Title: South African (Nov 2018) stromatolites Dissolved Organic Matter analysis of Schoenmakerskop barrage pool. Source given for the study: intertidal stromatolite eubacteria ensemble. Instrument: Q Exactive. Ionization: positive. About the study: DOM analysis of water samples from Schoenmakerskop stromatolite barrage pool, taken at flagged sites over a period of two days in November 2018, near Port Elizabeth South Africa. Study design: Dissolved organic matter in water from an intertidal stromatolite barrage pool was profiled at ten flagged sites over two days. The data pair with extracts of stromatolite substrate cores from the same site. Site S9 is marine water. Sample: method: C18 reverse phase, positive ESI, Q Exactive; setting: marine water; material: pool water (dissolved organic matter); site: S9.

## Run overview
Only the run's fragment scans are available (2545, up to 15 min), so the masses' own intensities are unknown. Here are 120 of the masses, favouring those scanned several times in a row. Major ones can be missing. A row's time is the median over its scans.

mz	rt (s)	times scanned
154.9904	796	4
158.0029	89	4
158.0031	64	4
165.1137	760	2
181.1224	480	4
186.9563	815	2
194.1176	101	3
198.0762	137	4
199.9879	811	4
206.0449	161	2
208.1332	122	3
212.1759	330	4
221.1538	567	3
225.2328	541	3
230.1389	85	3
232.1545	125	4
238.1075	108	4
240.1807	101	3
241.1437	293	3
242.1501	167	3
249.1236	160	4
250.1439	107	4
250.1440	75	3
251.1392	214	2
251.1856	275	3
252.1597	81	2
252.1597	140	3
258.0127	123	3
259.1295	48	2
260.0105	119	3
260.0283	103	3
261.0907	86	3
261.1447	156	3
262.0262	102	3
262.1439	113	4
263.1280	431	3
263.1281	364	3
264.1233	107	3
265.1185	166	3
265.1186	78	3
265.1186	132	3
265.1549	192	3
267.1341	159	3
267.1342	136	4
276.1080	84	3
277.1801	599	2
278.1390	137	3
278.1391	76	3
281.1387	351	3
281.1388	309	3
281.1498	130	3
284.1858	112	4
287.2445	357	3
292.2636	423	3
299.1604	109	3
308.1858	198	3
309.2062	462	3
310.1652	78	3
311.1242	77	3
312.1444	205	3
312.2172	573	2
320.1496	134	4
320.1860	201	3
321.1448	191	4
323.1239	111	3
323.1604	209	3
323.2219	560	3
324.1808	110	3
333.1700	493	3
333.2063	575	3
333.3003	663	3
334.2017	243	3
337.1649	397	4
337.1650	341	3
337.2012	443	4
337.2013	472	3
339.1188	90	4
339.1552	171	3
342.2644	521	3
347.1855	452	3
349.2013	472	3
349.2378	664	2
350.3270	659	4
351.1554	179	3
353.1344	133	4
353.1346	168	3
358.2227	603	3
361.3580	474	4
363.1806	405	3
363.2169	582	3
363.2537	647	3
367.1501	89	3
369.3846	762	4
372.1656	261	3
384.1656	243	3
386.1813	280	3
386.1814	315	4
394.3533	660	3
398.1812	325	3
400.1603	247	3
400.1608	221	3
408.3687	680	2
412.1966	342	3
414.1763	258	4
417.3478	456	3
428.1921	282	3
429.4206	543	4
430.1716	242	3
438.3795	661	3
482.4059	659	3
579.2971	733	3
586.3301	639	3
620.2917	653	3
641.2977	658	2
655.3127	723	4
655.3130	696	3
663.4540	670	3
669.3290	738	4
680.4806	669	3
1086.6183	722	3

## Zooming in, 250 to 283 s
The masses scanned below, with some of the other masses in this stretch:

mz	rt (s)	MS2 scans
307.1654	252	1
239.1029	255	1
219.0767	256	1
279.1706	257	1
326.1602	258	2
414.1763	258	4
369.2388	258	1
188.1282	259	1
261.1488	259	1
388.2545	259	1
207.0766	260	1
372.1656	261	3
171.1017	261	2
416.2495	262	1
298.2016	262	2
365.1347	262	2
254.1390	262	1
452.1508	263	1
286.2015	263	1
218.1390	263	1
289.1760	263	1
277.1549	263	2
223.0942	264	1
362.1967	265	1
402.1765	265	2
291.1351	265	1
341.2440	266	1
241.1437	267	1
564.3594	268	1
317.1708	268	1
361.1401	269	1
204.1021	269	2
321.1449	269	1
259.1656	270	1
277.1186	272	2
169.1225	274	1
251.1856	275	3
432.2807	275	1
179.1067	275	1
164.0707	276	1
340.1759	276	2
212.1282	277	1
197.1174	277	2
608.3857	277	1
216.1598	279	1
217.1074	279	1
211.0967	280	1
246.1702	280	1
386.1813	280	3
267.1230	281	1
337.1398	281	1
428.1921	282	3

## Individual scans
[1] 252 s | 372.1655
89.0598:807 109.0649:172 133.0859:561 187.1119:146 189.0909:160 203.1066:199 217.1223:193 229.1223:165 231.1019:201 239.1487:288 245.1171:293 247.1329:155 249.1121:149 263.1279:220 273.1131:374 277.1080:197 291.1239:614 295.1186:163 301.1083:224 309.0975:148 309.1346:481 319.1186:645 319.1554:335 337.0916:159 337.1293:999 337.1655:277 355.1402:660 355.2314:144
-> Likely formula C17H22O8 ([M+NH4]+, ion C17H26NO8+).
Fragment ions: 89.0598 C4H9O2+; 109.0649 C7H9O+; 133.0859 C6H13O3+; 187.1119 C13H15O+ (C4H11NO7 lost); 189.0909 C12H13O2+ (C5H13NO6 lost); 203.1066 C13H15O2+ (C4H11NO6 lost); 217.1223 C14H17O2+ (C3H9NO6 lost); 229.1223 C15H17O2+; 231.1019 C14H15O3+; 245.1171 C15H17O3+; 247.1329 C15H19O3+ (C2H7NO5 lost); 249.1121 C14H17O4+ (C3H9NO4 lost); 263.1279 C15H19O4+ (C2H7NO4 lost); 273.1131 C16H17O4+; 277.1080 C15H17O5+; 295.1186 C15H19O6+ (C2H7NO2 lost); 309.0975 C15H17O7+; 319.1186 C17H19O6+ (2 H2O + NH3 lost)

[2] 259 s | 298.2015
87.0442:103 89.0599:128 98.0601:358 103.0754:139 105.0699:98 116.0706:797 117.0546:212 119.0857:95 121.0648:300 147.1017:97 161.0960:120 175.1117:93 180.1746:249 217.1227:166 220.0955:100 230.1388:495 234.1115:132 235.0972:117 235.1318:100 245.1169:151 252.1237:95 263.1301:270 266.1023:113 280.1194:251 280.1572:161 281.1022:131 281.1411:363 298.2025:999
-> Ion formula C16H28NO4+; adduct and structure open.
Fragment ions: 87.0442 C4H7O2+; 98.0601 C5H8NO+; 103.0754 C5H11O2+ (C11H17NO2 lost); 105.0699 C8H9+ (C8H19NO4 lost); 116.0706 C5H10NO2+ (C11H18O2 lost); 117.0546 C5H9O3+ (C11H19NO lost); 119.0857 C9H11+ (C7H17NO4 lost); 121.0648 C8H9O+ (C8H19NO3 lost); 147.1017 C7H15O3+ (C9H13NO lost); 161.0960 C11H13O+; 180.1746 C12H22N+ (C4H6O4 lost); 217.1227 C14H17O2+; 230.1388 C11H20NO4+ (C5H8 lost); 298.2025 C16H28NO4+ (precursor)

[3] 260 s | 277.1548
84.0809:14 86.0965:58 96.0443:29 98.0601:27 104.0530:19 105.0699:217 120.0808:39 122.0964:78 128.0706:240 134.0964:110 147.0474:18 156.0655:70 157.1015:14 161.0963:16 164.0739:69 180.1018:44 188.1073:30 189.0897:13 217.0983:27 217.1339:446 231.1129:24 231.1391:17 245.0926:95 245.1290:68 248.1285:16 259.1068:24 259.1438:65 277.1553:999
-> Likely formula C15H20N2O3 ([M+H]+, ion C15H21N2O3+). Likely class: Carboxylic acids and derivatives.
Fragment ions: 86.0965 C5H12N+ (C10H9NO3 lost); 96.0443 C5H6NO+ (C10H15NO2 lost); 98.0601 C5H8NO+ (C10H13NO2 lost); 105.0699 C8H9+ (C7H12N2O3 lost); 120.0808 C8H10N+ (C7H11NO3 lost); 122.0964 C8H12N+ (C7H9NO3 lost); 128.0706 C6H10NO2+ (C9H11NO lost); 134.0964 C9H12N+ (C6H9NO3 lost); 156.0655 C7H10NO3+ (C8H11N lost); 180.1018 C10H14NO2+ (C5H7NO lost); 188.1073 C12H14NO+ (C3H7NO2 lost); 217.1339 C13H17N2O+ (C2H4O2 lost); 231.1129 C13H15N2O2+ (C2H6O lost); 245.1290 C14H17N2O2+ (CH4O lost); 259.1438 C15H19N2O2+ (H2O lost); 277.1553 C15H21N2O3+ (precursor)

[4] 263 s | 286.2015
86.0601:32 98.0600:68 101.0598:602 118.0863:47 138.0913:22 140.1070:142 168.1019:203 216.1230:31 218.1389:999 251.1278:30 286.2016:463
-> Ion formula C15H28NO4+; adduct and structure open.
Fragment ions: 98.0600 C5H8NO+ (C10H20O3 lost); 101.0598 C5H9O2+ (C10H19NO2 lost); 118.0863 C5H12NO2+ (C10H16O2 lost); 140.1070 C8H14NO+ (C7H14O3 lost); 168.1019 C9H14NO2+ (C6H14O2 lost); 218.1389 C10H20NO4+ (C5H8 lost); 286.2016 C15H28NO4+ (precursor)

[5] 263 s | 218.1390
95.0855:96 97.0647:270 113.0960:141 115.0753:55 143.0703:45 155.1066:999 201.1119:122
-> Ion formula C10H20NO4+; adduct and structure open.
Fragment ions: 95.0855 C7H11+ (C3H9NO4 lost); 97.0647 C6H9O+ (C4H11NO3 lost); 113.0960 C7H13O+ (C3H7NO3 lost); 115.0753 C6H11O2+ (C4H9NO2 lost); 143.0703 C7H11O3+ (C3H9NO lost); 155.1066 C9H15O2+ (CH5NO2 lost); 201.1119 C10H17O4+ (NH3 lost)

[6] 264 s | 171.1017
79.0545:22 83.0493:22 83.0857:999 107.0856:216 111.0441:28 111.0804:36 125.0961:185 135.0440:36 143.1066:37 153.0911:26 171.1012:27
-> Ion formula C9H15O3+; adduct and structure open. Likely class: Lactones.
Fragment ions: 83.0857 C6H11+ (C3H4O3 lost); 107.0856 C8H11+ (CH2O2 + H2O lost); 125.0961 C8H13O+ (CH2O2 lost); 171.1012 C9H15O3+ (precursor)

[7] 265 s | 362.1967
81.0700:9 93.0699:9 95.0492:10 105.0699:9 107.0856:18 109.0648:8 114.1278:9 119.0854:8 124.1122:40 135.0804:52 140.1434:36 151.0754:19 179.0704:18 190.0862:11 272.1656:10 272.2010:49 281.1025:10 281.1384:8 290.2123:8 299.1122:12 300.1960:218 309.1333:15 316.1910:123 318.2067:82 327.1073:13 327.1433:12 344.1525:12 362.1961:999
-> Likely formula C20H27NO5 ([M+H]+, ion C20H28NO5+).
Fragment ions: 81.0700 C6H9+; 93.0699 C7H9+; 95.0492 C6H7O+; 105.0699 C8H9+; 107.0856 C8H11+; 114.1278 C7H16N+; 124.1122 C8H14N+; 135.0804 C9H11O+; 140.1434 C9H18N+; 151.0754 C9H11O2+; 179.0704 C10H11O3+ (C10H17NO2 lost); 190.0862 C11H12NO2+ (C9H16O3 lost); 272.2010 C18H26NO+ (C2H2O4 lost); 300.1960 C19H26NO2+ (CH2O3 lost); 316.1910 C19H26NO3+ (CH2O2 lost); 318.2067 C19H28NO3+ (CO2 lost); 362.1961 C20H28NO5+ (precursor)

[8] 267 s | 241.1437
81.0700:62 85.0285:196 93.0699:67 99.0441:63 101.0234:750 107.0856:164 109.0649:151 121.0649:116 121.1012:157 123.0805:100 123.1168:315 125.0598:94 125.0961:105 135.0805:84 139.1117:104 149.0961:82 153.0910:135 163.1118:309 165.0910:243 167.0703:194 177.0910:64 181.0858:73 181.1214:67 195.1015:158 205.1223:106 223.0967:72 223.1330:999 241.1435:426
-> Likely formula C13H20O4 ([M+H]+, ion C13H21O4+).
Fragment ions: 81.0700 C6H9+ (C7H12O4 lost); 85.0285 C4H5O2+ (C9H16O2 lost); 93.0699 C7H9+ (C6H12O4 lost); 99.0441 C5H7O2+ (C8H14O2 lost); 101.0234 C4H5O3+ (C9H16O lost); 107.0856 C8H11+ (C5H10O4 lost); 109.0649 C7H9O+ (C6H12O3 lost); 121.0649 C8H9O+ (C5H12O3 lost); 121.1012 C9H13+ (C4H8O4 lost); 123.0805 C8H11O+ (C5H10O3 lost); 123.1168 C9H15+ (C4H6O4 lost); 125.0598 C7H9O2+ (C6H12O2 lost); 125.0961 C8H13O+ (C5H8O3 lost); 135.0805 C9H11O+ (C4H10O3 lost); 139.1117 C9H15O+ (C4H6O3 lost); 149.0961 C10H13O+ (C3H8O3 lost); 153.0910 C9H13O2+ (C4H8O2 lost); 163.1118 C11H15O+ (C2H6O3 lost); 165.0910 C10H13O2+ (C3H8O2 lost); 167.0703 C9H11O3+ (C4H10O lost); 177.0910 C11H13O2+; 181.0858 C10H13O3+ (C3H8O lost); 181.1214 C11H17O2+ (C2H4O2 lost); 195.1015 C11H15O3+ (C2H6O lost); 205.1223 C13H17O2+ (2 H2O lost); 223.1330 C13H19O3+ (H2O lost); 241.1435 C13H21O4+ (precursor)

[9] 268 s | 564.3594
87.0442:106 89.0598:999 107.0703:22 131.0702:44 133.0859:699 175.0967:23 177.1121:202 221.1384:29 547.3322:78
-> C24H50O13, seen as [M+NH4]+. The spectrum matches dodecaethylene glycol, OCCOCCOCCOCCOCCOCCOCCOCCOCCOCCOCCOCCO (MSI level 2). Regioisomers cannot be ruled out by MS2. Class: Organic oxygen compounds / Organooxygen compounds.
Fragment ions: 87.0442 C4H7O2+; 89.0598 C4H9O2+ (*CCOCCO); 131.0702 C6H11O3+; 133.0859 C6H13O3+ (*CCOCCOCCO); 175.0967 C8H15O4+; 177.1121 C8H17O4+ (*CCOCCOCCOCCO); 221.1384 C10H21O5+ (*CCOCCOCCOCCOCCO); 547.3322 C24H51O13+ (NH3 lost)

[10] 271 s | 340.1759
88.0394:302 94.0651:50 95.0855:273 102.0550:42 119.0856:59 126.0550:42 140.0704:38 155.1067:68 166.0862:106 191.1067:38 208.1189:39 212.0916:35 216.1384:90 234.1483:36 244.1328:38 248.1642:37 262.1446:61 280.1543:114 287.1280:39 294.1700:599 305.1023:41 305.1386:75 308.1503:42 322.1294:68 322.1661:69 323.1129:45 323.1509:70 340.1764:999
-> Likely formula C17H25NO6 ([M+H]+, ion C17H26NO6+). Likely class: Carboxylic acids and derivatives.
Fragment ions: 88.0394 C3H6NO2+; 94.0651 C6H8N+; 95.0855 C7H11+; 102.0550 C4H8NO2+; 119.0856 C9H11+; 126.0550 C6H8NO2+; 140.0704 C7H10NO2+; 155.1067 C9H15O2+ (C8H11NO4 lost); 166.0862 C9H12NO2+ (C8H14O4 lost); 191.1067 C12H15O2+ (C5H11NO4 lost); 208.1189 C8H18NO5+ (C9H8O lost); 212.0916 C10H14NO4+ (C7H12O2 lost); 216.1384 C14H18NO+ (C3H8O5 lost); 234.1483 C14H20NO2+ (C3H6O4 lost); 244.1328 C15H18NO2+; 248.1642 C15H22NO2+ (C2H4O4 lost); 262.1446 C15H20NO3+ (C2H6O3 lost); 280.1543 C15H22NO4+ (C2H4O2 lost); 287.1280 C17H19O4+ (2 H2O + NH3 lost); 294.1700 C16H24NO4+ (CH2O2 lost); 305.1386 C17H21O5+ (H2O + NH3 lost); 340.1764 C17H26NO6+ (precursor)

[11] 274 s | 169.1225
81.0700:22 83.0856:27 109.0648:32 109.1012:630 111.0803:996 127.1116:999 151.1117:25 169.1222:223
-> Ion formula C10H17O2+; adduct and structure open.
Fragment ions: 109.1012 C8H13+ (C2H4O2 lost); 111.0803 C7H11O+ (C3H6O lost); 127.1116 C8H15O+ (C2H2O lost); 169.1222 C10H17O2+ (precursor)

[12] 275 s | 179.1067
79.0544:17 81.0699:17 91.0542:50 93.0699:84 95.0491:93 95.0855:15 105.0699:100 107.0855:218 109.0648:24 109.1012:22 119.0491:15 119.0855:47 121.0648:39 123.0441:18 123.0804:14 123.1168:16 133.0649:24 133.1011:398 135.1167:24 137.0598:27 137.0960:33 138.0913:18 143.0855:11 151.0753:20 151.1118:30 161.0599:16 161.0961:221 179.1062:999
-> Ion formula C11H15O2+; adduct and structure open.
Fragment ions: 79.0544 C6H7+ (C5H8O2 lost); 81.0699 C6H9+ (C5H6O2 lost); 91.0542 C7H7+ (C4H8O2 lost); 93.0699 C7H9+ (C4H6O2 lost); 95.0491 C6H7O+ (C5H8O lost); 105.0699 C8H9+ (C3H6O2 lost); 107.0855 C8H11+ (C3H4O2 lost); 109.0648 C7H9O+ (C4H6O lost); 109.1012 C8H13+ (C3H2O2 lost); 119.0855 C9H11+ (C2H4O2 lost); 121.0648 C8H9O+ (C3H6O lost); 123.0441 C7H7O2+ (C4H8 lost); 123.1168 C9H15+ (C2O2 lost); 133.0649 C9H9O+ (C2H6O lost); 133.1011 C10H13+ (CH2O2 lost); 135.1167 C10H15+ (CO2 lost); 137.0598 C8H9O2+ (C3H6 lost); 137.0960 C9H13O+ (C2H2O lost); 151.0753 C9H11O2+ (C2H4 lost); 151.1118 C10H15O+ (CO lost); 161.0961 C11H13O+ (H2O lost); 179.1062 C11H15O2+ (precursor)

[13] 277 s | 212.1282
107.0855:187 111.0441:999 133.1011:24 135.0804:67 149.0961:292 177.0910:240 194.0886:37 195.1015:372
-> Likely formula C11H14O3 ([M+NH4]+, ion C11H18NO3+).
Fragment ions: 107.0855 C8H11+ (C3H7NO3 lost); 111.0441 C6H7O2+ (C5H11NO lost); 135.0804 C9H11O+ (C2H7NO2 lost); 149.0961 C10H13O+ (CH5NO2 lost); 177.0910 C11H13O2+ (H2O + NH3 lost); 195.1015 C11H15O3+ (NH3 lost)

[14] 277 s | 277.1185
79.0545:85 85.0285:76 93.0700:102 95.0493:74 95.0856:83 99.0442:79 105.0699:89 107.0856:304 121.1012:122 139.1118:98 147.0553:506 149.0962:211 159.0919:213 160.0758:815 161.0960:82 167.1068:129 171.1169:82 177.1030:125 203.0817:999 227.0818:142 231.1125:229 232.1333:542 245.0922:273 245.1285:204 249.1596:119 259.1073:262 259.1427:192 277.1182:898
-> Likely formula C14H16N2O4 ([M+H]+, ion C14H17N2O4+).
Possible structures for C14H16N2O4 [M+H]+ (probability): Bufobutanoic Acid, O=C(O)CCC(=O)NCCc1c[nH]c2ccc(O)cc12 0.06; COC(=O)CC(=O)NCCc1c[nH]c2ccc(O)cc12 (in silico) 0.04; something else 0.90
Fragment ions: 79.0545 C6H7+ (C8H10N2O4 lost); 85.0285 C4H5O2+ (C10H12N2O2 lost); 93.0700 C7H9+ (C7H8N2O4 lost); 95.0493 C6H7O+ (C8H10N2O3 lost); 95.0856 C7H11+ (C7H6N2O4 lost); 99.0442 C5H7O2+ (C9H10N2O2 lost); 105.0699 C8H9+ (C6H8N2O4 lost); 107.0856 C8H11+ (C6H6N2O4 lost); 121.1012 C9H13+ (C5H4N2O4 lost); 147.0553 C8H7N2O+ (C6H10O3 lost); 149.0962 C10H13O+ (C4H4N2O3 lost); 159.0919 C10H11N2+ (C4H6O4 lost); 160.0758 C10H10NO+ (C4H7NO3 lost); 161.0960 C11H13O+ (C3H4N2O3 lost); 167.1068 C10H15O2+ (C4H2N2O2 lost); 171.1169 C13H15+ (CH2N2O4 lost); 177.1030 C10H13N2O+ (C4H4O3 lost); 203.0817 C11H11N2O2+ (C3H6O2 lost); 227.0818 C13H11N2O2+; 231.1125 C13H15N2O2+ (CH2O2 lost); 245.0922 C13H13N2O3+ (CH4O lost); 259.1073 C14H15N2O3+ (H2O lost); 277.1182 C14H17N2O4+ (precursor)

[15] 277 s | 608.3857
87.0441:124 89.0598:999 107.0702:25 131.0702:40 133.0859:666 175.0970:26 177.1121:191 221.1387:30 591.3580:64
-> Level 3: C26H54O14 | [M+NH4]+ | HO-PEG13-OH or isomer | OCCOCCOCCOCCOCCOCCOCCOCCOCCOCCOCCOCCOCCO.
Fragment ions: 87.0441 C4H7O2+; 89.0598 C4H9O2+; 133.0859 C6H13O3+; 177.1121 C8H17O4+; 221.1387 C10H21O5+

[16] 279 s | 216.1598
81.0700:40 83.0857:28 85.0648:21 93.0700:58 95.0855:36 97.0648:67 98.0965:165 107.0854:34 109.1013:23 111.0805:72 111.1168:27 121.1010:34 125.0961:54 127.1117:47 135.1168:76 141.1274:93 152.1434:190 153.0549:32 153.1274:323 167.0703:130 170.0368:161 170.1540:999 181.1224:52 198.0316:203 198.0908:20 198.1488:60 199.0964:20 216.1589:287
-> Likely formula C11H21NO3 ([M+H]+, ion C11H22NO3+). Likely class: Carboxylic acids and derivatives.
Fragment ions: 93.0700 C7H9+; 97.0648 C6H9O+ (C5H13NO2 lost); 98.0965 C6H12N+ (C5H10O3 lost); 111.0805 C7H11O+ (C4H11NO2 lost); 125.0961 C8H13O+ (C3H9NO2 lost); 127.1117 C8H15O+ (C3H7NO2 lost); 135.1168 C10H15+; 141.1274 C9H17O+ (C2H5NO2 lost); 152.1434 C10H18N+ (CH2O2 + H2O lost); 153.1274 C10H17O+ (CH5NO2 lost); 170.1540 C10H20NO+ (CH2O2 lost); 181.1224 C11H17O2+ (H2O + NH3 lost); 198.1488 C11H20NO2+ (H2O lost); 216.1589 C11H22NO3+ (precursor)

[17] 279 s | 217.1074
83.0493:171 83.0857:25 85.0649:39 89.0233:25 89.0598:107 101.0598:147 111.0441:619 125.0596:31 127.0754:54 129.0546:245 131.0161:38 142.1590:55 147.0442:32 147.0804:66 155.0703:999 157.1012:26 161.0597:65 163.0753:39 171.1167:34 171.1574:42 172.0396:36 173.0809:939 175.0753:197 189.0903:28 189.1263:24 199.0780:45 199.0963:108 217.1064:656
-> Ion formula C10H17O5+; adduct and structure open.
Fragment ions: 83.0493 C5H7O+ (C5H10O4 lost); 89.0598 C4H9O2+ (C6H8O3 lost); 101.0598 C5H9O2+ (C5H8O3 lost); 111.0441 C6H7O2+ (C4H10O3 lost); 127.0754 C7H11O2+ (C3H6O3 lost); 129.0546 C6H9O3+ (C4H8O2 lost); 155.0703 C8H11O3+ (C2H6O2 lost); 173.0809 C8H13O4+ (C2H4O lost); 199.0963 C10H15O4+ (H2O lost); 217.1064 C10H17O5+ (precursor)

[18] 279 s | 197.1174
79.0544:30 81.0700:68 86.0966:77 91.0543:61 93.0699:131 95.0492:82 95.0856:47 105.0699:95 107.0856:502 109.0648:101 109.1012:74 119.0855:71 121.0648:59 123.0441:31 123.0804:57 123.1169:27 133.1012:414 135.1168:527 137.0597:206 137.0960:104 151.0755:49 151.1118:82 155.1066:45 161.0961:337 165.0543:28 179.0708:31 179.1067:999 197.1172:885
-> Level 2: Loliolide | C11H16O3 | [M+H]+ | CC1(C)CC(O)CC2(C)OC(=O)C=C12. (Organoheterocyclic compounds > Benzofurans).
Fragment ions: 79.0544 C6H7+ (C5H10O3 lost); 81.0700 C6H9+ (C5H8O3 lost); 91.0543 C7H7+ (C4H10O3 lost); 93.0699 C7H9+ (C4H8O3 lost); 95.0492 C6H7O+ (C5H10O2 lost); 95.0856 C7H11+ (C4H6O3 lost); 105.0699 C8H9+ (C3H8O3 lost); 107.0856 C8H11+ (C3H6O3 lost); 109.0648 C7H9O+ (C4H8O2 lost); 109.1012 C8H13+ (C3H4O3 lost); 119.0855 C9H11+ (C2H6O3 lost); 121.0648 C8H9O+ (C3H8O2 lost); 123.0441 C7H7O2+ (C4H10O lost); 123.0804 C8H11O+ (C3H6O2 lost); 123.1169 C9H15+ (C2H2O3 lost); 133.1012 C10H13+ (CH2O2 + H2O lost); 135.1168 C10H15+ (CH2O3 lost); 137.0597 C8H9O2+ (C3H8O lost); 137.0960 C9H13O+ (C2H4O2 lost); 151.0755 C9H11O2+ (C2H6O lost); 151.1118 C10H15O+ (CH2O2 lost); 161.0961 C11H13O+ (2 H2O lost); 179.1067 C11H15O2+ (H2O lost); 197.1172 C11H17O3+ (precursor)

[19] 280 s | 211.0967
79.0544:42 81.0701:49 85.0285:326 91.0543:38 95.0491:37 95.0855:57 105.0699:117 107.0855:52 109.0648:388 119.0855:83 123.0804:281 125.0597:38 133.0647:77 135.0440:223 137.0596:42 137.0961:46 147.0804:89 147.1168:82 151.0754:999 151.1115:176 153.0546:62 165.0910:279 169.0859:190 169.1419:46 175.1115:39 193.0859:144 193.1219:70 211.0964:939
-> Likely formula C11H14O4 ([M+H]+, ion C11H15O4+).
Fragment ions: 79.0544 C6H7+ (C5H8O4 lost); 81.0701 C6H9+ (C5H6O4 lost); 85.0285 C4H5O2+ (C7H10O2 lost); 95.0855 C7H11+ (C4H4O4 lost); 105.0699 C8H9+ (C3H6O4 lost); 107.0855 C8H11+ (C3H4O4 lost); 109.0648 C7H9O+ (C4H6O3 lost); 119.0855 C9H11+ (C2H4O4 lost); 123.0804 C8H11O+ (C3H4O3 lost); 133.0647 C9H9O+ (C2H6O3 lost); 135.0440 C8H7O2+ (C3H8O2 lost); 137.0596 C8H9O2+ (C3H6O2 lost); 137.0961 C9H13O+ (C2H2O3 lost); 147.0804 C10H11O+ (CH2O2 + H2O lost); 151.0754 C9H11O2+ (C2H4O2 lost); 153.0546 C8H9O3+ (C3H6O lost); 165.0910 C10H13O2+ (CH2O2 lost); 169.0859 C9H13O3+ (C2H2O lost); 193.0859 C11H13O3+ (H2O lost); 211.0964 C11H15O4+ (precursor)

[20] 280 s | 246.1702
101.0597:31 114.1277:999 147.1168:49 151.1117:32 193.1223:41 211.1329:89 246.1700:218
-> Ion formula C12H24NO4+; adduct and structure open.
Fragment ions: 114.1277 C7H16N+ (C5H8O4 lost); 147.1168 C11H15+; 193.1223 C12H17O2+ (2 H2O + NH3 lost); 211.1329 C12H19O3+ (H2O + NH3 lost); 246.1700 C12H24NO4+ (precursor)

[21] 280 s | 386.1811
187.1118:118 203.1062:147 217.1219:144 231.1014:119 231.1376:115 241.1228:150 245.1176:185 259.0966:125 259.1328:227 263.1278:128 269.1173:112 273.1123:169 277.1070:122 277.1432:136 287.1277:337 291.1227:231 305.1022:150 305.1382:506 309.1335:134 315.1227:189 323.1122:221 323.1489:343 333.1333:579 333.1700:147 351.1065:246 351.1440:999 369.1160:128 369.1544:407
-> Likely formula C18H24O8 ([M+NH4]+, ion C18H28NO8+).
Fragment ions: 187.1118 C13H15O+ (C5H13NO7 lost); 203.1062 C13H15O2+ (C5H13NO6 lost); 217.1219 C14H17O2+ (C4H11NO6 lost); 231.1376 C15H19O2+ (C3H9NO6 lost); 241.1228 C16H17O2+; 245.1176 C15H17O3+; 259.0966 C15H15O4+; 259.1328 C16H19O3+; 263.1278 C15H19O4+ (C3H9NO4 lost); 269.1173 C17H17O3+; 273.1123 C16H17O4+; 277.1070 C15H17O5+; 277.1432 C16H21O4+ (C2H7NO4 lost); 287.1277 C17H19O4+; 291.1227 C16H19O5+; 305.1022 C16H17O6+; 305.1382 C17H21O5+; 309.1335 C16H21O6+ (C2H7NO2 lost); 315.1227 C18H19O5+; 323.1122 C16H19O7+; 323.1489 C17H23O6+ (CH5NO2 lost); 333.1333 C18H21O6+ (2 H2O + NH3 lost); 351.1440 C18H23O7+ (H2O + NH3 lost); 369.1544 C18H25O8+ (NH3 lost)

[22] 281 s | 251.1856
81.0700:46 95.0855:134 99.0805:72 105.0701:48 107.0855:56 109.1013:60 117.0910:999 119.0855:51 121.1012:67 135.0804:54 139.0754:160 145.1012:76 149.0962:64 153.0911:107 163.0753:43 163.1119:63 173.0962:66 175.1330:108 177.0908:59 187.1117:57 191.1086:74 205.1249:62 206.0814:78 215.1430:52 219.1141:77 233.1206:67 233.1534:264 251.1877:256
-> Likely formula C12H26O5 ([M+H]+, ion C12H27O5+). Likely class: Organooxygen compounds.
Fragment ions: 81.0700 C6H9+; 95.0855 C7H11+; 99.0805 C6H11O+; 105.0701 C8H9+; 107.0855 C8H11+; 109.1013 C8H13+; 117.0910 C6H13O2+ (C6H14O3 lost); 119.0855 C9H11+; 121.1012 C9H13+; 135.0804 C9H11O+; 149.0962 C10H13O+; 153.0911 C9H13O2+; 163.1119 C11H15O+; 175.1330 C9H19O3+ (C3H8O2 lost); 251.1877 C12H27O5+ (precursor)

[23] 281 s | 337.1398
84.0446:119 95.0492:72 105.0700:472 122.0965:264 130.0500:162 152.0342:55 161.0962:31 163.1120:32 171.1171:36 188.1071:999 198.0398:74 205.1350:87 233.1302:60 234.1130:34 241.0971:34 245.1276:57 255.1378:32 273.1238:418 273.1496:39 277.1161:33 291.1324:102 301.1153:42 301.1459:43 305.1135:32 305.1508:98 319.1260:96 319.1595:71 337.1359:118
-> Likely formula C16H20N2O6 ([M+H]+, ion C16H21N2O6+). Likely class: Carboxylic acids and derivatives.
Possible structures for C16H20N2O6 [M+H]+ (probability): O=C(O)CC(=O)NC(CCC(=O)NCCc1ccccc1)C(=O)O (in silico) 0.12; something else 0.88
Fragment ions: 84.0446 C4H6NO+; 95.0492 C6H7O+; 105.0700 C8H9+; 122.0965 C8H12N+; 130.0500 C5H8NO3+; 152.0342 C7H6NO3+ (C9H15NO3 lost); 188.1071 C12H14NO+ (C4H7NO5 lost); 198.0398 C8H8NO5+ (C8H13NO lost); 245.1276 C14H17N2O2+ (C2H4O4 lost); 273.1238 C15H17N2O3+ (CH2O2 + H2O lost); 337.1359 C16H21N2O6+ (precursor)

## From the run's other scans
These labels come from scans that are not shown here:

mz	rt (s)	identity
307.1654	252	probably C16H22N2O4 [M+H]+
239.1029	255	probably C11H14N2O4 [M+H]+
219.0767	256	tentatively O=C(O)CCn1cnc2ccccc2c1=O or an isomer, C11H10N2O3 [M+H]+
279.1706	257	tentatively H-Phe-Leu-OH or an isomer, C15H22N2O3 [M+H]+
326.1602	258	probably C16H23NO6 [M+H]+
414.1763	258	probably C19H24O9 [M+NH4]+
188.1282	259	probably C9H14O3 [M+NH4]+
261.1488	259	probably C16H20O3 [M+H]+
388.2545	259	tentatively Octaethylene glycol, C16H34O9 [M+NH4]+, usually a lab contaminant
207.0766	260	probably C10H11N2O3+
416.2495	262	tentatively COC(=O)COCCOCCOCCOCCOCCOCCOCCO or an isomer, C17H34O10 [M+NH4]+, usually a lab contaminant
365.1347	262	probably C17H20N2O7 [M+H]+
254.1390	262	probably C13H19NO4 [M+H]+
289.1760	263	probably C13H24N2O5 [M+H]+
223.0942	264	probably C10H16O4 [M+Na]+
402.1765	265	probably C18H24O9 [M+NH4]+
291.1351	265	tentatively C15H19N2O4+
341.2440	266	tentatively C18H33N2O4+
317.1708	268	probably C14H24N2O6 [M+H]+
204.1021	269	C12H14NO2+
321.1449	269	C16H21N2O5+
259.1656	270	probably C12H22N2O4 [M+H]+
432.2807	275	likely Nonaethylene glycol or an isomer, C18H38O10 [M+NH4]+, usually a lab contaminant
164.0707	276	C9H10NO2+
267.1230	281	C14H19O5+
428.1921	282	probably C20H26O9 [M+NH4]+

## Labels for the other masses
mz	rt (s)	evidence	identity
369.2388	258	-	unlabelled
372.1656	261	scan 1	probably C17H22O8 [M+NH4]+
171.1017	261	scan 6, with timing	probably [M+H]+ of the molecule that gives 188.1282 (C9H14O3)
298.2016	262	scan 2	C16H28NO4+
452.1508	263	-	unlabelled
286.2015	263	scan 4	C15H28NO4+
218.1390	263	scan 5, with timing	probably [M+NH4]+ of the molecule that gives 223.0942 (C10H16O4)
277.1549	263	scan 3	probably C15H20N2O3 [M+H]+
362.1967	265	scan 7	probably C20H27NO5 [M+H]+
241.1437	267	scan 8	probably C13H20O4 [M+H]+
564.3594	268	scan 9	putatively dodecaethylene glycol, C24H50O13 [M+NH4]+, usually a lab contaminant
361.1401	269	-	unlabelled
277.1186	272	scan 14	probably C14H16N2O4 [M+H]+
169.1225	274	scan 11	C10H17O2+
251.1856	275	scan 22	probably C12H26O5 [M+H]+
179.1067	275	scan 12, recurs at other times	C11H15O2+ (perhaps background, or a peak's tail)
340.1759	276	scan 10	probably C17H25NO6 [M+H]+
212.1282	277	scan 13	probably C11H14O3 [M+NH4]+
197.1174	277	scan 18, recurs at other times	putatively Loliolide, C11H16O3 [M+H]+ (perhaps background, or a peak's tail)
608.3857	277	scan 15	tentatively HO-PEG13-OH or an isomer, C26H54O14 [M+NH4]+, usually a lab contaminant
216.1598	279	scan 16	probably C11H21NO3 [M+H]+
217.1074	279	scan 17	C10H17O5+
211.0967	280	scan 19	probably C11H14O4 [M+H]+
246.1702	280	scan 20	C12H24NO4+
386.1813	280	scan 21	probably C18H24O8 [M+NH4]+
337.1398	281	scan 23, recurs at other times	probably C16H20N2O6 [M+H]+ (perhaps background, or a peak's tail)

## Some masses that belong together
- At 259 s, 2 masses probably come from one molecule, C9H14O3: 188.1282 [M+NH4]+ and 171.1017 [M+H]+.
- At 264 s, 2 masses probably come from one molecule, C10H16O4: 223.0942 [M+Na]+ and 218.1390 [M+NH4]+.